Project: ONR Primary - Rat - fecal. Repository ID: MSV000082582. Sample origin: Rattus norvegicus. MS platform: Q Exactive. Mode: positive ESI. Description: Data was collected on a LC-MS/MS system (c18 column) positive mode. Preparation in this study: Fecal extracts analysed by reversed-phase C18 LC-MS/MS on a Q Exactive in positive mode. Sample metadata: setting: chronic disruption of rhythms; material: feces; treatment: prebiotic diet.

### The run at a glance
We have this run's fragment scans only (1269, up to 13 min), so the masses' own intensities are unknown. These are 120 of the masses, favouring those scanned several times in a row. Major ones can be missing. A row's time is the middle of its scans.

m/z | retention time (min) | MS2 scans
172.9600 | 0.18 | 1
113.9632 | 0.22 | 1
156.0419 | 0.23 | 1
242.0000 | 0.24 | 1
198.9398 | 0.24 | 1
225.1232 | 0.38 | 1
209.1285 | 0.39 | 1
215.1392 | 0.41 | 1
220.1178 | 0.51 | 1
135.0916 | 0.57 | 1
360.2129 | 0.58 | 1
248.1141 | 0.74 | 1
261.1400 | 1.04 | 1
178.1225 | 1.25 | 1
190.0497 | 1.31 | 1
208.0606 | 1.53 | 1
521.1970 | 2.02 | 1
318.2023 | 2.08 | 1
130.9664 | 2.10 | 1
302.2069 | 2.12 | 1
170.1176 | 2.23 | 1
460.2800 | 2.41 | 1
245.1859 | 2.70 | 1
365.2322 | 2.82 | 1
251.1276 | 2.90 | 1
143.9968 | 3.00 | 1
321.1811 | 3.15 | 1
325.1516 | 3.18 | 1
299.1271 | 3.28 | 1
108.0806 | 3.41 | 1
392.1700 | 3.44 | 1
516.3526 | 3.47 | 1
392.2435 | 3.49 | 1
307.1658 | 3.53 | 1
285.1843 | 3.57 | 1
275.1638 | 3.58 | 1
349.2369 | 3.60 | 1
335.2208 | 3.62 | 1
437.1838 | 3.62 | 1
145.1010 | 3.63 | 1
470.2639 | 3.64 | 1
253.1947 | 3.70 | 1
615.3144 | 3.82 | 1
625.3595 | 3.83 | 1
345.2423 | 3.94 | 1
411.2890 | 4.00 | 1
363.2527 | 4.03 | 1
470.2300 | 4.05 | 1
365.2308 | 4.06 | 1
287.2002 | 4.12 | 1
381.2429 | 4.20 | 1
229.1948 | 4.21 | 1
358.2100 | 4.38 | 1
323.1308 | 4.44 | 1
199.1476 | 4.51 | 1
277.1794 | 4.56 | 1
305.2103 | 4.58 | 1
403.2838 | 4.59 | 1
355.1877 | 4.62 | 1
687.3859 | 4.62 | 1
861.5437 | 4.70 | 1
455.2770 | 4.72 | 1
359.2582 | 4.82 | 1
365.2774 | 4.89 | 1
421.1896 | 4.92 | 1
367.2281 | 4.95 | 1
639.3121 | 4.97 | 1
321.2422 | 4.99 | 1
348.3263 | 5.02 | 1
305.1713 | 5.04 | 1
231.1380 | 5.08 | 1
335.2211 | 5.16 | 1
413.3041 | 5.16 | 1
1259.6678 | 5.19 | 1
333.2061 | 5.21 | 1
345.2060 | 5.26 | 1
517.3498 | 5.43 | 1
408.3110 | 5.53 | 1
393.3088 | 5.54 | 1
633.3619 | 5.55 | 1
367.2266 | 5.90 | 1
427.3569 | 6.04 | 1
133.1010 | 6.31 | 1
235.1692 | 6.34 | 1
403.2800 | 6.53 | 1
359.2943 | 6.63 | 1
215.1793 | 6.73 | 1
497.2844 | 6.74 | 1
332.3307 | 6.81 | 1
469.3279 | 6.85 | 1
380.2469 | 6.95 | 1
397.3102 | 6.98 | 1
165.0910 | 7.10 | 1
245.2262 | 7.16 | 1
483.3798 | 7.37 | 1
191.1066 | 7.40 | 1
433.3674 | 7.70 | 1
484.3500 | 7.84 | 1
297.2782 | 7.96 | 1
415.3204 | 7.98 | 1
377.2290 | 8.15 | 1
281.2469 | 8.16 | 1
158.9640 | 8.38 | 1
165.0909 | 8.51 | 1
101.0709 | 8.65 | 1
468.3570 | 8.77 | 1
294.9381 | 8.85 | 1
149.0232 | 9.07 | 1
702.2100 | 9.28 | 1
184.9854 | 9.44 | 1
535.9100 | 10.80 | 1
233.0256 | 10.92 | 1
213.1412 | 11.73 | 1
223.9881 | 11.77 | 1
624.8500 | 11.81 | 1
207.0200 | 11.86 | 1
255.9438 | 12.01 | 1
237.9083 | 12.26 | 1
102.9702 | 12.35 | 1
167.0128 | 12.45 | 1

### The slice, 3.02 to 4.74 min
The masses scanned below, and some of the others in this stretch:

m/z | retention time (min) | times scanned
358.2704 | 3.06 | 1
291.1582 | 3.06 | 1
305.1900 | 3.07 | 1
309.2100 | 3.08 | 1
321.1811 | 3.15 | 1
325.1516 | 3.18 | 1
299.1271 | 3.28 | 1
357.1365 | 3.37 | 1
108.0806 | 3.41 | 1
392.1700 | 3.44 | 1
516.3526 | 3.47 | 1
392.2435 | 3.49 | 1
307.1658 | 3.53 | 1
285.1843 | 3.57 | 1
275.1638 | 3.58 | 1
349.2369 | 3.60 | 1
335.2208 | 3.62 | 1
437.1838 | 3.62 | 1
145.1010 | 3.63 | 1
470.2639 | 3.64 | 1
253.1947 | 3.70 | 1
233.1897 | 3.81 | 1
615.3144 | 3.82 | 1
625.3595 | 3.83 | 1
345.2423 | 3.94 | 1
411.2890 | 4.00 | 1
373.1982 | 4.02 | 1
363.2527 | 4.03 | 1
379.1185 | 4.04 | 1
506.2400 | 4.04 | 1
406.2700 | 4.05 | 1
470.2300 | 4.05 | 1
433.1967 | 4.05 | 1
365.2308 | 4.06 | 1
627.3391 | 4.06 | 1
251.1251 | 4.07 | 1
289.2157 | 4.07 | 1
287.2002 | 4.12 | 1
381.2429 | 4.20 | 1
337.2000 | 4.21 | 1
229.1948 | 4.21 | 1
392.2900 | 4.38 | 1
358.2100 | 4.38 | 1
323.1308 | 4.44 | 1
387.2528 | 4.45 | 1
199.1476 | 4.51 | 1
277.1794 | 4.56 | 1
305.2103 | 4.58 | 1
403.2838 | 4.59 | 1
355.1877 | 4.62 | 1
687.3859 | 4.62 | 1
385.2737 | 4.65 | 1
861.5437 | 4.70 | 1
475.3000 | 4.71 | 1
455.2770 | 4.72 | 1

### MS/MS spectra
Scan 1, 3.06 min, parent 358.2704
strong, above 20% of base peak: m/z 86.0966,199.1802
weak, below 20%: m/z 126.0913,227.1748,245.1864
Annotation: Likely formula C18H35N3O4 ([M+H]+, ion C18H36N3O4+).
Peaks: 245.1864 C12H25N2O3+; 227.1748 C12H23N2O2+; 199.1802 C11H23N2O+; 126.0913 C7H12NO+; 86.0966 C5H12N+
Possible structures for C18H35N3O4 [M+H]+ (probability): Leu-leu-leu, CC(C)CC(N)C(=O)NC(CC(C)C)C(=O)NC(CC(C)C)C(=O)O 0.15; Ile-Ile-Ile, CCC(C)C(N)C(=O)NC(C(=O)NC(C(=O)O)C(C)CC)C(C)CC 0.04; none of these 0.81

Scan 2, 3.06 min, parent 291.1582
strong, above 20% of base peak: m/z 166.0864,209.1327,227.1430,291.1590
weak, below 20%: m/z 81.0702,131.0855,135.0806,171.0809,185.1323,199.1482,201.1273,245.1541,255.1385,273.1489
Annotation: Tentative composition C17H23O4+.

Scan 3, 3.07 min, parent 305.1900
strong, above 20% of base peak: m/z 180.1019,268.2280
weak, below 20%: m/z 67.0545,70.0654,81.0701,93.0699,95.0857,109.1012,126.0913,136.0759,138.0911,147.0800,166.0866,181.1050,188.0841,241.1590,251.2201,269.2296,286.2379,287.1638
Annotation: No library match. No formula scored well. By mass alone: 126.0913 C7H12NO+, 109.1012 C8H13+, 95.0857 C7H11+, 93.0699 C7H9+, 81.0701 C6H9+.

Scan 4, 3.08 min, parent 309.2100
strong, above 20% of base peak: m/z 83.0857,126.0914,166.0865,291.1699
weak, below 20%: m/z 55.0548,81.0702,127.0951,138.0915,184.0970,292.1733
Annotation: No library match. No formula scored well. By mass alone: 83.0857 C6H11+, 55.0548 C4H7+.

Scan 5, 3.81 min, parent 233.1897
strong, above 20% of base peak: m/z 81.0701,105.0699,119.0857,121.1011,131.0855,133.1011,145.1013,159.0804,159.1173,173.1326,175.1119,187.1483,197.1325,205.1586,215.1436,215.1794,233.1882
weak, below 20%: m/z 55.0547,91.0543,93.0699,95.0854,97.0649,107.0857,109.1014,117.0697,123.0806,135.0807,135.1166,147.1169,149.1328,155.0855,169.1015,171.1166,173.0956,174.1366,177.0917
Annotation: Ion formula C16H25O+; adduct and structure open.
Peaks: 233.1882 C16H25O+ precursor; 215.1794 C16H23+; 205.1586 C14H21O+; 187.1483 C14H19+; 175.1119 C12H15O+; 173.1326 C13H17+; 171.1166 C13H15+; 159.1173 C12H15+; 149.1328 C11H17+; 147.1169 C11H15+; 145.1013 C11H13+; 135.1166 C10H15+; 135.0807 C9H11O+; 133.1011 C10H13+; 131.0855 C10H11+; 123.0806 C8H11O+; 121.1011 C9H13+; 119.0857 C9H11+; 117.0697 C9H9+; 109.1014 C8H13+; 107.0857 C8H11+; 105.0699 C8H9+; 97.0649 C6H9O+; 95.0854 C7H11+; 93.0699 C7H9+; 91.0543 C7H7+; 81.0701 C6H9+; 55.0547 C4H7+

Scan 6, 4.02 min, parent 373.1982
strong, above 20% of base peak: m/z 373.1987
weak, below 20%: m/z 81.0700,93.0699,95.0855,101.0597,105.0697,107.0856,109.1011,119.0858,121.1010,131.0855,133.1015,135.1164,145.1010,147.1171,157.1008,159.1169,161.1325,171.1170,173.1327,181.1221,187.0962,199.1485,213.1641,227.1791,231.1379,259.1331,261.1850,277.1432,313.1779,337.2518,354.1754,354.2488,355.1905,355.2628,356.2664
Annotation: Likely formula C20H30O5 ([M+Na]+, ion C20H30NaO5+).
Peaks: 373.1987 C20H30NaO5+ precursor; 313.1779 C18H26NaO3+; 277.1432 C16H21O4+; 261.1850 C17H25O2+; 259.1331 C16H19O3+; 231.1379 C15H19O2+; 227.1791 C17H23+; 213.1641 C16H21+; 199.1485 C15H19+; 187.0962 C9H15O4+; 173.1327 C13H17+; 171.1170 C13H15+; 161.1325 C12H17+; 159.1169 C12H15+; 157.1008 C12H13+; 147.1171 C11H15+; 145.1010 C11H13+; 135.1164 C10H15+; 133.1015 C10H13+; 131.0855 C10H11+; 121.1010 C9H13+; 119.0858 C9H11+; 109.1011 C8H13+; 107.0856 C8H11+; 105.0697 C8H9+; 101.0597 C5H9O2+; 95.0855 C7H11+; 93.0699 C7H9+; 81.0700 C6H9+

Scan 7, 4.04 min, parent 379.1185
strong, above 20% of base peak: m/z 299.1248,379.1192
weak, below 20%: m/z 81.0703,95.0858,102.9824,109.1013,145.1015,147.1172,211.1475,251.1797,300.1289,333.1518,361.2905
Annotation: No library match. No formula scored well. By mass alone: 145.1015 C11H13+, 109.1013 C8H13+.

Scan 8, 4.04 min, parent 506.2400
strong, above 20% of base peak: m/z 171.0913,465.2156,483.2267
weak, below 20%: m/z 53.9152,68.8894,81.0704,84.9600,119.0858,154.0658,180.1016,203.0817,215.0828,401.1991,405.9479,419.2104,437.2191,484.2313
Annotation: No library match. No formula scored well. By mass alone: 171.0913 C11H11N2+, 154.0658 C11H8N+.

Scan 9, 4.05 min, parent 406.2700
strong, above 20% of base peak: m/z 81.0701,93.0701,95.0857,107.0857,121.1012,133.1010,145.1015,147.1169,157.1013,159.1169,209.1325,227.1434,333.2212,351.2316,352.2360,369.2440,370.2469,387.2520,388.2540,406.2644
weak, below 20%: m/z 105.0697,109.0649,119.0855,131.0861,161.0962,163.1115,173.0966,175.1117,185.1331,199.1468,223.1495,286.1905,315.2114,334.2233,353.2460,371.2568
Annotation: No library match. No formula scored well. By mass alone: 159.1169 C12H15+, 157.1013 C12H13+, 147.1169 C11H15+, 145.1015 C11H13+, 133.1010 C10H13+, 131.0861 C10H11+, 121.1012 C9H13+, 119.0855 C9H11+, 109.0649 C7H9O+, 107.0857 C8H11+, 105.0697 C8H9+, 95.0857 C7H11+, 93.0701 C7H9+, 81.0701 C6H9+.

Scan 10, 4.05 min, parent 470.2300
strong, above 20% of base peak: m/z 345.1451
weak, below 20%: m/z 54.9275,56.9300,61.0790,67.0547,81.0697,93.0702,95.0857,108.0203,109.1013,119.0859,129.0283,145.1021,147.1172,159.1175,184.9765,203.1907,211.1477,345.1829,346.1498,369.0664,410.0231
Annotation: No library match. No formula scored well. By mass alone: 109.1013 C8H13+, 93.0702 C7H9+.

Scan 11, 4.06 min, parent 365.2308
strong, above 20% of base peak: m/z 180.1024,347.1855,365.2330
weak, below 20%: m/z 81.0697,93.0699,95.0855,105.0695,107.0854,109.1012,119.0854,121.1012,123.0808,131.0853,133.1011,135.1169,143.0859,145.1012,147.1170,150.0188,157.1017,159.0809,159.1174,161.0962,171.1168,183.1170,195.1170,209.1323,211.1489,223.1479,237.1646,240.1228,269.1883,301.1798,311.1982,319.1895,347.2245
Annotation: Likely formula C21H32O5 ([M+H]+, ion C21H33O5+).
Peaks: 365.2330 C21H33O5+ precursor; 319.1895 C19H27O4+; 301.1798 C19H25O3+; 237.1646 C18H21+; 195.1170 C15H15+; 183.1170 C14H15+; 171.1168 C13H15+; 161.0962 C11H13O+; 159.1174 C12H15+; 159.0809 C11H11O+; 157.1017 C12H13+; 147.1170 C11H15+; 145.1012 C11H13+; 143.0859 C11H11+; 135.1169 C10H15+; 133.1011 C10H13+; 131.0853 C10H11+; 123.0808 C8H11O+; 121.1012 C9H13+; 119.0854 C9H11+; 109.1012 C8H13+; 107.0854 C8H11+; 105.0695 C8H9+; 95.0855 C7H11+; 93.0699 C7H9+; 81.0697 C6H9+
Possible structures for C21H32O5 [M+H]+ (probability): Tetrahydrocortisone, CC12CCC(O)CC1CCC1C2C(=O)CC2(C)C1CCC2(O)C(=O)CO 0.16; 3a,11b,21-Trihydroxy-20-oxo-5b-pregnan-18-al, CC12CCC(O)CC1CCC1C2C(O)CC2(C=O)C(C(=O)CO)CCC12 0.05; Tetrahydroaldosterone, CC12CCC(O)CC1CCC1C2C2CC3(C(O)O2)C(C(=O)CO)CCC13 0.04; none of these 0.75

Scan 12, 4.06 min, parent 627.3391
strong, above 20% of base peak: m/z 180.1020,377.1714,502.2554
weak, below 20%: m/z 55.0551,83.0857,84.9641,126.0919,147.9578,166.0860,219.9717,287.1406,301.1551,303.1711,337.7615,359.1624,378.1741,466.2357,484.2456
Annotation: Likely formula C33H46N4O8 ([M+H]+, ion C33H47N4O8+). Class: Tetrapyrroles and derivatives.
Peaks: 502.2554 C26H36N3O7+; 484.2456 C26H34N3O6+; 377.1714 C19H25N2O6+; 303.1711 C17H23N2O3+; 301.1551 C17H21N2O3+; 180.1020 C10H14NO2+; 166.0860 C9H12NO2+; 126.0919 C7H12NO+; 83.0857 C6H11+

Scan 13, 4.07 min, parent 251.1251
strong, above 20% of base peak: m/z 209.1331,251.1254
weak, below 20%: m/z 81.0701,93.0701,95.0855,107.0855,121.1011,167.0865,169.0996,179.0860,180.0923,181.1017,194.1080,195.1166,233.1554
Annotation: Tentative composition C12H20NaO4+.

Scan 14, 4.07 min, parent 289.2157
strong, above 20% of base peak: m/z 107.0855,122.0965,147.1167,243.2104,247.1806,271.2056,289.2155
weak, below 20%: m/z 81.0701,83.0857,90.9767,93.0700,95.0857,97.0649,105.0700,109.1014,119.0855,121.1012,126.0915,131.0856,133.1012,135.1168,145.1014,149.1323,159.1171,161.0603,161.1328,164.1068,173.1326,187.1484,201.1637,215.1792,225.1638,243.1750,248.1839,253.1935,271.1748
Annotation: Ion formula C19H29O2+; adduct and structure open. This scan alone may not settle the call.
Peaks: 289.2155 C19H29O2+ precursor; 271.2056 C19H27O+; 243.2104 C18H27+; 243.1750 C17H23O+; 225.1638 C17H21+; 215.1792 C16H23+; 201.1637 C15H21+; 187.1484 C14H19+; 173.1326 C13H17+; 161.1328 C12H17+; 161.0603 C10H9O2+; 159.1171 C12H15+; 149.1323 C11H17+; 147.1167 C11H15+; 145.1014 C11H13+; 135.1168 C10H15+; 133.1012 C10H13+; 131.0856 C10H11+; 121.1012 C9H13+; 119.0855 C9H11+; 109.1014 C8H13+; 107.0855 C8H11+; 105.0700 C8H9+; 97.0649 C6H9O+; 95.0857 C7H11+; 93.0700 C7H9+; 83.0857 C6H11+; 81.0701 C6H9+

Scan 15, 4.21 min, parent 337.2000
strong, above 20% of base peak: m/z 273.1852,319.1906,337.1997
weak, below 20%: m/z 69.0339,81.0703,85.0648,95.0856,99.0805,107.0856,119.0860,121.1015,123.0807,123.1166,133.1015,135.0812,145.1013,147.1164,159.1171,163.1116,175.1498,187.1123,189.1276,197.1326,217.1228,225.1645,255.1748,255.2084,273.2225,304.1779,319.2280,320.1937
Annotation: Tentative composition C19H29O5+.
Peaks: 337.1997 C19H29O5+ precursor; 319.1906 C19H27O4+; 273.1852 C18H25O2+; 255.1748 C18H23O+; 225.1645 C17H21+; 189.1276 C13H17O+; 159.1171 C12H15+; 147.1164 C11H15+; 145.1013 C11H13+; 135.0812 C9H11O+; 133.1015 C10H13+; 121.1015 C9H13+; 119.0860 C9H11+; 107.0856 C8H11+; 95.0856 C7H11+; 81.0703 C6H9+

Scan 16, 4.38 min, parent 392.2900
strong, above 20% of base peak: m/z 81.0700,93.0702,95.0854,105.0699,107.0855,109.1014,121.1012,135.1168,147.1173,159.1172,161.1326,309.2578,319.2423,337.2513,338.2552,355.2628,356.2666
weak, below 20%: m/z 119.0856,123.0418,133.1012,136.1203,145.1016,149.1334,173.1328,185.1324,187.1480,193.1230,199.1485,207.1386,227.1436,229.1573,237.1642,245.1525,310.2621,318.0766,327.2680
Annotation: Formula C22H37N3O3 ([M+H]+), rings plus double bonds: 6. No structure assigned.
Peaks: 355.2628 C22H33N3O+•; 338.2552 C19H34N2O3+•; 337.2513 C22H31N3+•; 207.1386 C13H19O2+; 199.1485 C15H19+; 193.1230 C12H17O2+; 187.1480 C14H19+; 185.1324 C14H17+; 173.1328 C13H17+; 161.1326 C12H17+; 159.1172 C12H15+; 149.1334 C11H17+; 147.1173 C11H15+; 145.1016 C11H13+; 135.1168 C10H15+; 133.1012 C10H13+; 123.0418 C5H5N3O+•; 121.1012 C9H13+; 119.0856 C9H11+; 109.1014 C8H13+; 107.0855 C8H11+; 105.0699 C8H9+; 95.0854 C7H11+; 93.0702 C7H9+; 81.0700 C6H9+

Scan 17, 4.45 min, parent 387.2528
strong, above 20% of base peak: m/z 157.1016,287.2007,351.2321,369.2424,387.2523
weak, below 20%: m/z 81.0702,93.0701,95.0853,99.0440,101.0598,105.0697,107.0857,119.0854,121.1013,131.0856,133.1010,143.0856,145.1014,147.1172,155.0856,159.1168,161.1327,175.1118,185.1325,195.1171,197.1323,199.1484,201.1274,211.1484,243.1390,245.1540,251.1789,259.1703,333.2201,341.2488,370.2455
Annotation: Level 3: related to the [M+H-H2O]+ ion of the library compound, CC(CCC(=O)O)C1CCC2C3C(=O)CC4CC(=O)CCC4(C)C3CCC12C, with +O (+15.9949 Da). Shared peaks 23, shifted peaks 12. That gives C24H35O4+. The link is tentative.
Peaks: 387.2523 C24H35O4+ precursor; 369.2424 C24H33O3+; 351.2321 C24H31O2+; 333.2201 C24H29O+; 259.1703 C17H23O2+; 245.1540 C16H21O2+; 243.1390 C16H19O2+; 211.1484 C16H19+; 201.1274 C14H17O+; 199.1484 C15H19+; 197.1323 C15H17+; 195.1171 C15H15+; 185.1325 C14H17+; 175.1118 C12H15O+; 161.1327 C12H17+; 159.1168 C12H15+; 157.1016 C12H13+; 155.0856 C12H11+; 147.1172 C11H15+; 145.1014 C11H13+; 143.0856 C11H11+; 133.1010 C10H13+; 131.0856 C10H11+; 121.1013 C9H13+; 119.0854 C9H11+; 107.0857 C8H11+; 105.0697 C8H9+

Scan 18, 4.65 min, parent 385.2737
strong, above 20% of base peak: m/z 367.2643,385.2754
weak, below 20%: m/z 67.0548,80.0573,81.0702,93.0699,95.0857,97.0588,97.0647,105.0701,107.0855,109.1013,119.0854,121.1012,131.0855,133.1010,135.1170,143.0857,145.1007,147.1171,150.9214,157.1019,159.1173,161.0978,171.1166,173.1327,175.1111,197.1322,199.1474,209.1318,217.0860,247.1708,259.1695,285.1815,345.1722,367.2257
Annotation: Ion formula C25H37O3+; adduct and structure open. Class: Steroids and steroid derivatives.
Peaks: 385.2754 C25H37O3+ precursor; 367.2643 C25H35O2+; 259.1695 C17H23O2+; 217.0860 C13H13O3+; 209.1318 C16H17+; 199.1474 C15H19+; 197.1322 C15H17+; 175.1111 C12H15O+; 173.1327 C13H17+; 171.1166 C13H15+; 159.1173 C12H15+; 157.1019 C12H13+; 147.1171 C11H15+; 145.1007 C11H13+; 143.0857 C11H11+; 135.1170 C10H15+; 133.1010 C10H13+; 131.0855 C10H11+; 121.1012 C9H13+; 119.0854 C9H11+; 109.1013 C8H13+; 107.0855 C8H11+; 105.0701 C8H9+; 97.0647 C6H9O+; 95.0857 C7H11+; 93.0699 C7H9+; 81.0702 C6H9+; 67.0548 C5H7+

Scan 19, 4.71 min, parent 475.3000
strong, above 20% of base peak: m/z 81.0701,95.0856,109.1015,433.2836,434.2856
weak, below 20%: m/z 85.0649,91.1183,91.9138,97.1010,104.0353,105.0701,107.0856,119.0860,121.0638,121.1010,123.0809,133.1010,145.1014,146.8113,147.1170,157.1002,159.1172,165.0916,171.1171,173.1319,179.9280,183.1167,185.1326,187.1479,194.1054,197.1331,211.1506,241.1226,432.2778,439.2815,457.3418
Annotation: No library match. No formula scored well. By mass alone: 173.1319 C13H17+, 171.1171 C13H15+, 165.0916 C10H13O2+, 159.1172 C12H15+, 147.1170 C11H15+, 145.1014 C11H13+, 133.1010 C10H13+, 123.0809 C8H11O+, 121.1010 C9H13+, 119.0860 C9H11+, 109.1015 C8H13+, 107.0856 C8H11+, 105.0701 C8H9+, 97.1010 C7H13+, 95.0856 C7H11+, 85.0649 C5H9O+, 81.0701 C6H9+.

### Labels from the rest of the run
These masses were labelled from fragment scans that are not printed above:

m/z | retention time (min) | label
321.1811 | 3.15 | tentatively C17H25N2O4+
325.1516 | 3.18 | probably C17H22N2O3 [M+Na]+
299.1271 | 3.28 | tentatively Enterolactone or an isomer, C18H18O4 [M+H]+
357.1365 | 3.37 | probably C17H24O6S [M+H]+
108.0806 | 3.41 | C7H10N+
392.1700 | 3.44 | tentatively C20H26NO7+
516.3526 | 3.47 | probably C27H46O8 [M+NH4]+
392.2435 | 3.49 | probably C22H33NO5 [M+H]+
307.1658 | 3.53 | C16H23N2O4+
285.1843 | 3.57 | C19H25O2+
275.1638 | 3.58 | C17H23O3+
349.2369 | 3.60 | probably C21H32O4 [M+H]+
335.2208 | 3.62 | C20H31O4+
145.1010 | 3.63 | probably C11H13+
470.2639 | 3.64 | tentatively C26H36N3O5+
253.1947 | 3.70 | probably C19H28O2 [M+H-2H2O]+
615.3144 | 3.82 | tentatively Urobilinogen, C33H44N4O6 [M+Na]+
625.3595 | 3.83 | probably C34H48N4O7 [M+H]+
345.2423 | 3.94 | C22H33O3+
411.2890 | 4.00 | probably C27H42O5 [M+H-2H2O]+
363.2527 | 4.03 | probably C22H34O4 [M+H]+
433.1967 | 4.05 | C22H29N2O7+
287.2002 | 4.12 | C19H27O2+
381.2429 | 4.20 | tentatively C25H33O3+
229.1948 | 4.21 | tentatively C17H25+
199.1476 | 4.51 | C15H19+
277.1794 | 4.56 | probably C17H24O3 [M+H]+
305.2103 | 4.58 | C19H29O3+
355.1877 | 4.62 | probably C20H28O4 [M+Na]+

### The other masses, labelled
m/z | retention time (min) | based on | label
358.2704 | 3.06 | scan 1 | probably C18H35N3O4 [M+H]+
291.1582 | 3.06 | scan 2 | tentatively C17H23O4+
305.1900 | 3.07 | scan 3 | not assigned
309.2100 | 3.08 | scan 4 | not assigned
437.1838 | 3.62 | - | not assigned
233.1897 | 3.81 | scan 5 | C16H25O+
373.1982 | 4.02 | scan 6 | probably C20H30O5 [M+Na]+
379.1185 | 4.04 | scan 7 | not assigned
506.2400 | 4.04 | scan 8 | not assigned
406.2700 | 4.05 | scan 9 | not assigned
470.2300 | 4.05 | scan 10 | not assigned
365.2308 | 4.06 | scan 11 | probably C21H32O5 [M+H]+
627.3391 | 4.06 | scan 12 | probably C33H46N4O8 [M+H]+
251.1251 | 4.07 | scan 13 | tentatively C12H20NaO4+
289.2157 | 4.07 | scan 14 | probably C19H29O2+
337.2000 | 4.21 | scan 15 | tentatively C19H29O5+
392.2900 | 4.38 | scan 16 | probably C22H37N3O3 [M+H]+
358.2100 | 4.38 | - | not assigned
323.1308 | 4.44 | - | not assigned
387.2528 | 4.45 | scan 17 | C24H35O4+
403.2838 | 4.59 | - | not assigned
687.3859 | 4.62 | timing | probably [2M+Na]+ of the molecule that gives 355.1877 (C20H28O4)
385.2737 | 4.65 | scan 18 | C25H37O3+
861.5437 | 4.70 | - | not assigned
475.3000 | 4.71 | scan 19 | not assigned
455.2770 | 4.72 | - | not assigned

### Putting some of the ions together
- At 4.62 min, 2 masses probably come from one molecule, C20H28O4: 355.1877 [M+Na]+ and 687.3859 [2M+Na]+.